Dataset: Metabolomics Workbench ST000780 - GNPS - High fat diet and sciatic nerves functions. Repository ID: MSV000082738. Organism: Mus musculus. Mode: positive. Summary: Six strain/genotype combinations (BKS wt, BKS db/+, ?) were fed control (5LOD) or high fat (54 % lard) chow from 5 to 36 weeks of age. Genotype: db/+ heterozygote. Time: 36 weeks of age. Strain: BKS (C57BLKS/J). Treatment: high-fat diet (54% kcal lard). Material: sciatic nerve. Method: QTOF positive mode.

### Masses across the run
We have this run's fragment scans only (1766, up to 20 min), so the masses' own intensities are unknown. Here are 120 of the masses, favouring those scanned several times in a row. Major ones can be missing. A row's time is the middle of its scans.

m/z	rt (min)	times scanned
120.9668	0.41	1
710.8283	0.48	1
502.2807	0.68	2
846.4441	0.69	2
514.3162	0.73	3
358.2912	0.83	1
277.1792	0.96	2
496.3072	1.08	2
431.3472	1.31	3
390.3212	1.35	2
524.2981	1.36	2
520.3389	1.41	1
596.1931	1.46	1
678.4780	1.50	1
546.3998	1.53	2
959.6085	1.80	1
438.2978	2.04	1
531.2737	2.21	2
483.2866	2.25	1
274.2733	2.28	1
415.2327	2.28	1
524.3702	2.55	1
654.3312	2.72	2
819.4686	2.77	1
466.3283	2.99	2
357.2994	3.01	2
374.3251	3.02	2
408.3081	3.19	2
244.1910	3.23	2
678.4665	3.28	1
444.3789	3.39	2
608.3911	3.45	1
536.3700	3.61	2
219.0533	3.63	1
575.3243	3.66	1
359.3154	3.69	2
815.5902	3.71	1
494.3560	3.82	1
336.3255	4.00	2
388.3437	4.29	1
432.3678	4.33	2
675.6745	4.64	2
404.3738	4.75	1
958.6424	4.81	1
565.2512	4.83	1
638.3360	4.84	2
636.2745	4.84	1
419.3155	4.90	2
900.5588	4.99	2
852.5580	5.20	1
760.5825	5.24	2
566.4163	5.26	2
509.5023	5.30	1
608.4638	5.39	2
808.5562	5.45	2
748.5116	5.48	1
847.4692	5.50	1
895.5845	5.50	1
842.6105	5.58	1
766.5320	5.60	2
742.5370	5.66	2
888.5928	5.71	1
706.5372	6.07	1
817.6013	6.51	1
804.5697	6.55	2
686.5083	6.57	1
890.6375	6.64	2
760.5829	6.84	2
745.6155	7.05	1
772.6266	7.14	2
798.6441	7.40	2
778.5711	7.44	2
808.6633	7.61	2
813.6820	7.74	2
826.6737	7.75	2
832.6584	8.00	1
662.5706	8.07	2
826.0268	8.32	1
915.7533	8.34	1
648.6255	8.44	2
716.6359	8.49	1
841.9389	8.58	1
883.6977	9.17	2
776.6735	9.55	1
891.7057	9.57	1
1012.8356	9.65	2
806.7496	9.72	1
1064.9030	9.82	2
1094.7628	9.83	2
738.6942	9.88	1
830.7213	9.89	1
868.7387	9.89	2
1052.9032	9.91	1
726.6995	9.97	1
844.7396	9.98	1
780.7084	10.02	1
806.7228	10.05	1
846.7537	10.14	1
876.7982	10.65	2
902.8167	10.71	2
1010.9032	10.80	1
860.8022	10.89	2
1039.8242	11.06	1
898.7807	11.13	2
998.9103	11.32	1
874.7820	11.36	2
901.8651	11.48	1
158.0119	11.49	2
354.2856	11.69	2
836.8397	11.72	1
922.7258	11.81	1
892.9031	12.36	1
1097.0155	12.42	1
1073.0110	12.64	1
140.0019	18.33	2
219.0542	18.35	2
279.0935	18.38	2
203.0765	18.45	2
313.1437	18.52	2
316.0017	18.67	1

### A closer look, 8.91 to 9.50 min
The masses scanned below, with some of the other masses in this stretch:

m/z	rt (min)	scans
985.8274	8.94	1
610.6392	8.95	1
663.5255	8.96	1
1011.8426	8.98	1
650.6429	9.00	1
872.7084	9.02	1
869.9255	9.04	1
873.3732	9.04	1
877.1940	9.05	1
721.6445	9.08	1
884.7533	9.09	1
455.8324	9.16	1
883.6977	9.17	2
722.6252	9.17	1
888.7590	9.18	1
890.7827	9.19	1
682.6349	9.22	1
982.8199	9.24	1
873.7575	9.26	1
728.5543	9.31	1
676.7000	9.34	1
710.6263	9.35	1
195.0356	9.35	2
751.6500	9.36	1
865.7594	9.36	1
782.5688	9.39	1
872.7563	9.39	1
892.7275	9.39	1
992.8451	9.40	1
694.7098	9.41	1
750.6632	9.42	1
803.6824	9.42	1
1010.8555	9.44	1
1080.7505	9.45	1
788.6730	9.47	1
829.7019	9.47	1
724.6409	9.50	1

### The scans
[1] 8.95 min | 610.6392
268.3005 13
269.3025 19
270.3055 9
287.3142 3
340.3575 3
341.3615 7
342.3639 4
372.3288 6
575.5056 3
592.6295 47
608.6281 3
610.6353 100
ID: Ion formula C40H82NO2+; adduct and structure open. The selected precursor is its M+2 isotope peak.

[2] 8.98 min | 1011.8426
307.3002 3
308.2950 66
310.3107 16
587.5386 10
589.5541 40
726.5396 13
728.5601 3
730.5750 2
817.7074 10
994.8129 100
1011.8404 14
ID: Ion C59H116N2O8P+, likely [M+NH4]+ of C59H112NO8P; structure open.
Possible structures for C59H112NO8P [M+NH4]+ (probability): 0.27 CCCCCC=CCC=CCCCCCCCC(=O)OC(COCCCCCCCCCCCCCCCCCC)COP(=O)(O)OCCNC(=O)CCCCCCCC=CCCCCCCCC; 0.73 not listed
Annotated peaks: m/z 1011.8404 C59H116N2O8P+ (precursor); m/z 726.5396 C41H77NO7P+; m/z 310.3107 C20H40NO+; m/z 308.2950 C20H38NO+

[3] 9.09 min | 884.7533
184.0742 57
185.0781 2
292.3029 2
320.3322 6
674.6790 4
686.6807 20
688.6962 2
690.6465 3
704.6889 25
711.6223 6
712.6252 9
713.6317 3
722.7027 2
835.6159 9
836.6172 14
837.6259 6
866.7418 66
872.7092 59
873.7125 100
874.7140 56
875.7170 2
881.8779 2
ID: Neutral losses: H2O to 866.7418, C6H12O6 to 704.6889.

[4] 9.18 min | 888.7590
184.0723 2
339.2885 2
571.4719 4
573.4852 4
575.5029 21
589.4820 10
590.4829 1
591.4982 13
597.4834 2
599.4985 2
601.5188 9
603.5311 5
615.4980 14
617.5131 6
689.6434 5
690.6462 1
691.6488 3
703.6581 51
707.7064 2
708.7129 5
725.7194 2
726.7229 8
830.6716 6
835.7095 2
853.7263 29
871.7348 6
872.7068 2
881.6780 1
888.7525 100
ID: Neutral losses: NH3 to 871.7348, H2O + NH3 to 853.7263.

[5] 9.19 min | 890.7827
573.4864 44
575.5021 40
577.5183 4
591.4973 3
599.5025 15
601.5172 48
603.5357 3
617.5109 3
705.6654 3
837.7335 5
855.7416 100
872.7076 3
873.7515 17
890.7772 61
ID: Best ion formula, uncertain: C55H104NO7+.
Annotated peaks: m/z 890.7772 C55H104NO7+ (precursor); m/z 873.7515 C55H101O7+ loss of NH3; m/z 855.7416 C55H99O6+ loss of H2O + NH3; m/z 837.7335 C55H97O5+ loss of 2 H2O + NH3; m/z 601.5172 C39H69O4+; m/z 577.5183 C37H69O4+; m/z 575.5021 C37H67O4+; m/z 573.4864 C37H65O4+

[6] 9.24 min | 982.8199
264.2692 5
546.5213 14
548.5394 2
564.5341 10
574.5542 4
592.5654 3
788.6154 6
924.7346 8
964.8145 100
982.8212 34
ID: Ion C58H112NO10+, likely [M+H]+ of C58H111NO10; structure open. Likely class: Sphingolipids.
Possible structures for C58H111NO10 [M+H]+ (probability): 0.21 CCCCCCCCCCCCCC=CC(O)C(COC1OC(CO)C(O)C(O)C1OC(=O)CCCCCCCCCCCCCCC)NC(=O)C(O)CCCCCCCCCCCCCCCC; 0.79 not listed
Annotated peaks: m/z 982.8212 C58H112NO10+ (precursor); m/z 964.8145 C58H110NO9+ loss of H2O; m/z 574.5542 C38H72NO2+; m/z 564.5341 C36H70NO3+; m/z 546.5213 C36H68NO2+; m/z 264.2692 C18H34N+

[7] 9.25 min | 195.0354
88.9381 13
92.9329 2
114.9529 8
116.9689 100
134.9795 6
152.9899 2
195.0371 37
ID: Likely inorganic or metal-containing ion.

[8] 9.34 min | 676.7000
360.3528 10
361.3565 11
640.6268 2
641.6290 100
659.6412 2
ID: Likely inorganic or metal-containing ion.

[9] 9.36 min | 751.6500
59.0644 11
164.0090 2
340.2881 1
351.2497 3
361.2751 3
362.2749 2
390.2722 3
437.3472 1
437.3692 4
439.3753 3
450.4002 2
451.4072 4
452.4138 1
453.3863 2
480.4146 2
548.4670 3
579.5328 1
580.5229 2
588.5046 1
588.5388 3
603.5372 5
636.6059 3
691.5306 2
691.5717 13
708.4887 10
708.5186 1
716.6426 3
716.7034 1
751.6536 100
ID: Best ion formula, uncertain: C45H87N2O6+. Another ion of the same compound would help confirm this.
Annotated peaks: m/z 751.6536 C45H87N2O6+ (precursor); m/z 603.5372 C39H71O4+; m/z 588.5388 C38H70NO3+; m/z 579.5328 C37H71O4+; m/z 548.4670 C34H62NO4+; m/z 452.4138 C28H54NO3+; m/z 439.3753 C27H51O4+; m/z 361.2751 C23H37O3+; m/z 351.2497 C16H35N2O6+

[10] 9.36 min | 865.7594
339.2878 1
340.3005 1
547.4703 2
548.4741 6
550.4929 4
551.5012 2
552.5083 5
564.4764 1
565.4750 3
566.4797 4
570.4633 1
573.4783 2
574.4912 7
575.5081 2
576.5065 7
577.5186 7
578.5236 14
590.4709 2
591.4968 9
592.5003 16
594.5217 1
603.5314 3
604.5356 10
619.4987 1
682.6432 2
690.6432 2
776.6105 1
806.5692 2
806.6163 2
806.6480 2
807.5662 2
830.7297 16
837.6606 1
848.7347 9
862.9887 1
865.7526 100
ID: Best ion formula, uncertain: C53H102NO7+. The selected precursor is its M+1 isotope peak.

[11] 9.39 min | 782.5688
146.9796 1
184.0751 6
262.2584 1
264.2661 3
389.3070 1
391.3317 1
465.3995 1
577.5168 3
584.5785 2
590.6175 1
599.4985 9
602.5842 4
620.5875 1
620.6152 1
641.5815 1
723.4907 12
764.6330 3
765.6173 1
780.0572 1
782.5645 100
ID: Best ion formula, uncertain: C44H81NO8P+. Likely class: Glycerophospholipids.
Annotated peaks: m/z 782.5645 C44H81NO8P+ (precursor); m/z 584.5785 C40H74NO+; m/z 577.5168 C37H69O4+; m/z 391.3317 C22H48O3P+; m/z 389.3070 C25H41O3+; m/z 184.0751 C12H10NO+

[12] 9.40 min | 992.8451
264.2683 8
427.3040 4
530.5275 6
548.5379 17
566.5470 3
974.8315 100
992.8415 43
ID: Best ion formula, uncertain: C60H114NO9+. Another ion of the same compound would help confirm this.
Annotated peaks: m/z 992.8415 C60H114NO9+ (precursor); m/z 974.8315 C60H112NO8+ loss of H2O; m/z 548.5379 C36H70NO2+; m/z 264.2683 C18H34N+

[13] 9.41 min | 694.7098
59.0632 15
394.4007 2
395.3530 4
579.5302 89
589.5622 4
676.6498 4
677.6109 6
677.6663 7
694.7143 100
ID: Likely inorganic or metal-containing ion.

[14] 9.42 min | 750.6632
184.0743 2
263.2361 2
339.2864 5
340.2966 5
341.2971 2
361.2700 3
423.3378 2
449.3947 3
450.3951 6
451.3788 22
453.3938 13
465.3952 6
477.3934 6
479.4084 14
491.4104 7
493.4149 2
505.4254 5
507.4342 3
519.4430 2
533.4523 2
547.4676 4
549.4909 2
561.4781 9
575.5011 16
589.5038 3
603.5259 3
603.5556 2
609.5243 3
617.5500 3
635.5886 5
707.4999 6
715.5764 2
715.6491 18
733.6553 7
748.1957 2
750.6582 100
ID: Best ion formula, uncertain: C46H88NO6+. Likely class: Glycerolipids.
Annotated peaks: m/z 750.6582 C46H88NO6+ (precursor); m/z 617.5500 C40H73O4+; m/z 603.5556 C36H75O6+; m/z 575.5011 C37H67O4+; m/z 549.4909 C35H65O4+; m/z 519.4430 C33H59O4+; m/z 505.4254 C32H57O4+; m/z 491.4104 C31H55O4+; m/z 479.4084 C30H55O4+; m/z 477.3934 C30H53O4+; m/z 465.3952 C29H53O4+; m/z 453.3938 C28H53O4+; m/z 451.3788 C28H51O4+; m/z 450.3951 C28H52NO3+; m/z 263.2361 C18H31O+

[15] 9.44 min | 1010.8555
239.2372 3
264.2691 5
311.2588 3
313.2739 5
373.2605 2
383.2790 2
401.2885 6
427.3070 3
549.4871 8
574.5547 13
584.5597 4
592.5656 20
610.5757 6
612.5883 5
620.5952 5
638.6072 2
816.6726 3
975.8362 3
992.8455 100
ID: Ion C60H116NO10+, likely [M+H]+ of C60H115NO10; structure open. Likely class: Sphingolipids.
Possible structures for C60H115NO10 [M+H]+ (probability): 0.27 CCCCCCCCCCCCCC=CC(O)C(COC1OC(CO)C(O)C(O)C1OC(=O)CCCCCCCCCCCCCCC)NC(=O)C(O)CCCCCCCCCCCCCCCCCC; 0.03 CCCCCCCCCCCC=CC(O)C(COC1OC(CO)C(O)C(O)C1OC(=O)CCCCCCCCCCCCCCC)NC(=O)C(O)CCCCCCCCCCCCCCCCCCCC; 0.70 not listed
Annotated peaks: m/z 992.8455 C60H114NO9+ loss of H2O; m/z 620.5952 C40H78NO3+; m/z 612.5883 C38H78NO4+; m/z 610.5757 C38H76NO4+; m/z 592.5656 C38H74NO3+; m/z 574.5547 C38H72NO2+; m/z 401.2885 C22H41O6+; m/z 313.2739 C19H37O3+; m/z 264.2691 C18H34N+

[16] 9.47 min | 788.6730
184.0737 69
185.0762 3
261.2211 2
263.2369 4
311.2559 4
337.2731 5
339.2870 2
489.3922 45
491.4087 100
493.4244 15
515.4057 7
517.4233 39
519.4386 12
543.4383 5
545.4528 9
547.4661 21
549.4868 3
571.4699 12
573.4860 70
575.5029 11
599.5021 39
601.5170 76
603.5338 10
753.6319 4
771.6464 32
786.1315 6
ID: Lipid: TG 46:4 (C49H86O6, [M+NH4]+). Only the total of carbons and double bonds is known.
Annotated peaks: m/z 771.6464 C49H87O6+ loss of NH3; m/z 603.5338 C39H71O4+; m/z 601.5170 C39H69O4+; m/z 599.5021 C39H67O4+; m/z 575.5029 C37H67O4+; m/z 573.4860 C37H65O4+; m/z 571.4699 C37H63O4+; m/z 545.4528 C35H61O4+; m/z 543.4383 C35H59O4+; m/z 519.4386 C33H59O4+; m/z 517.4233 C33H57O4+; m/z 493.4244 C31H57O4+; m/z 491.4087 C31H55O4+; m/z 489.3922 C31H53O4+; m/z 337.2731 C21H37O3+

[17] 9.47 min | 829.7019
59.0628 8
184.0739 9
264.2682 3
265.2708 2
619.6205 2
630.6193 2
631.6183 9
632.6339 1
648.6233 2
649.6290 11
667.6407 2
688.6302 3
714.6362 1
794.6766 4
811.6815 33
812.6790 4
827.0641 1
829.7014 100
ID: Ion formula C51H93N2O6+; adduct and structure open. Another ion of the same compound would help confirm this.

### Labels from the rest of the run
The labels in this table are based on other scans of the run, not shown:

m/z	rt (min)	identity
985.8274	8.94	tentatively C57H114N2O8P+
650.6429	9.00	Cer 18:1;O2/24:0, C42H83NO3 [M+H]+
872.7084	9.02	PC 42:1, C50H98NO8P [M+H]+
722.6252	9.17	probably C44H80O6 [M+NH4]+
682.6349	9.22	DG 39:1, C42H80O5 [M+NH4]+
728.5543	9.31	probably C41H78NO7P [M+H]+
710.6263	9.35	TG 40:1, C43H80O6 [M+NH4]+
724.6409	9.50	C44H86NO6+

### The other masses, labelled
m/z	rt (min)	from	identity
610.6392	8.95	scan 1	perhaps an isotope peak of C40H82NO2+
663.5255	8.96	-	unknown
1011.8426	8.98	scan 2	probably C59H112NO8P [M+NH4]+
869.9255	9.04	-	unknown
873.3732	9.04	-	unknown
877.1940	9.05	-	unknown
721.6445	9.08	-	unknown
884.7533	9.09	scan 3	unknown
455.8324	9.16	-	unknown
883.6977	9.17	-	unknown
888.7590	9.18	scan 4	unknown
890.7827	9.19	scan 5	tentatively C55H104NO7+
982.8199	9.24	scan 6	probably C58H111NO10 [M+H]+
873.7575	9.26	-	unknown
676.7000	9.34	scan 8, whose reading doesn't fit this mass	unknown
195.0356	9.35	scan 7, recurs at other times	probably an inorganic or metal-containing ion (perhaps background, or a peak's tail)
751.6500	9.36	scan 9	tentatively C45H87N2O6+
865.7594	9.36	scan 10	perhaps an isotope peak of C53H102NO7+
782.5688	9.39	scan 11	tentatively C44H81NO8P+
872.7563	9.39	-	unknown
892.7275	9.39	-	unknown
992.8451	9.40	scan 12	tentatively C60H114NO9+
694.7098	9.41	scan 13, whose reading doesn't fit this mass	unknown
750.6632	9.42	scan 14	tentatively C46H88NO6+
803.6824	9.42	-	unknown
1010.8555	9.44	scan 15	probably C60H115NO10 [M+H]+
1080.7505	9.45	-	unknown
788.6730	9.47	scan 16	TG 46:4, C49H86O6 [M+NH4]+
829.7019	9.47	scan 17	probably C51H93N2O6+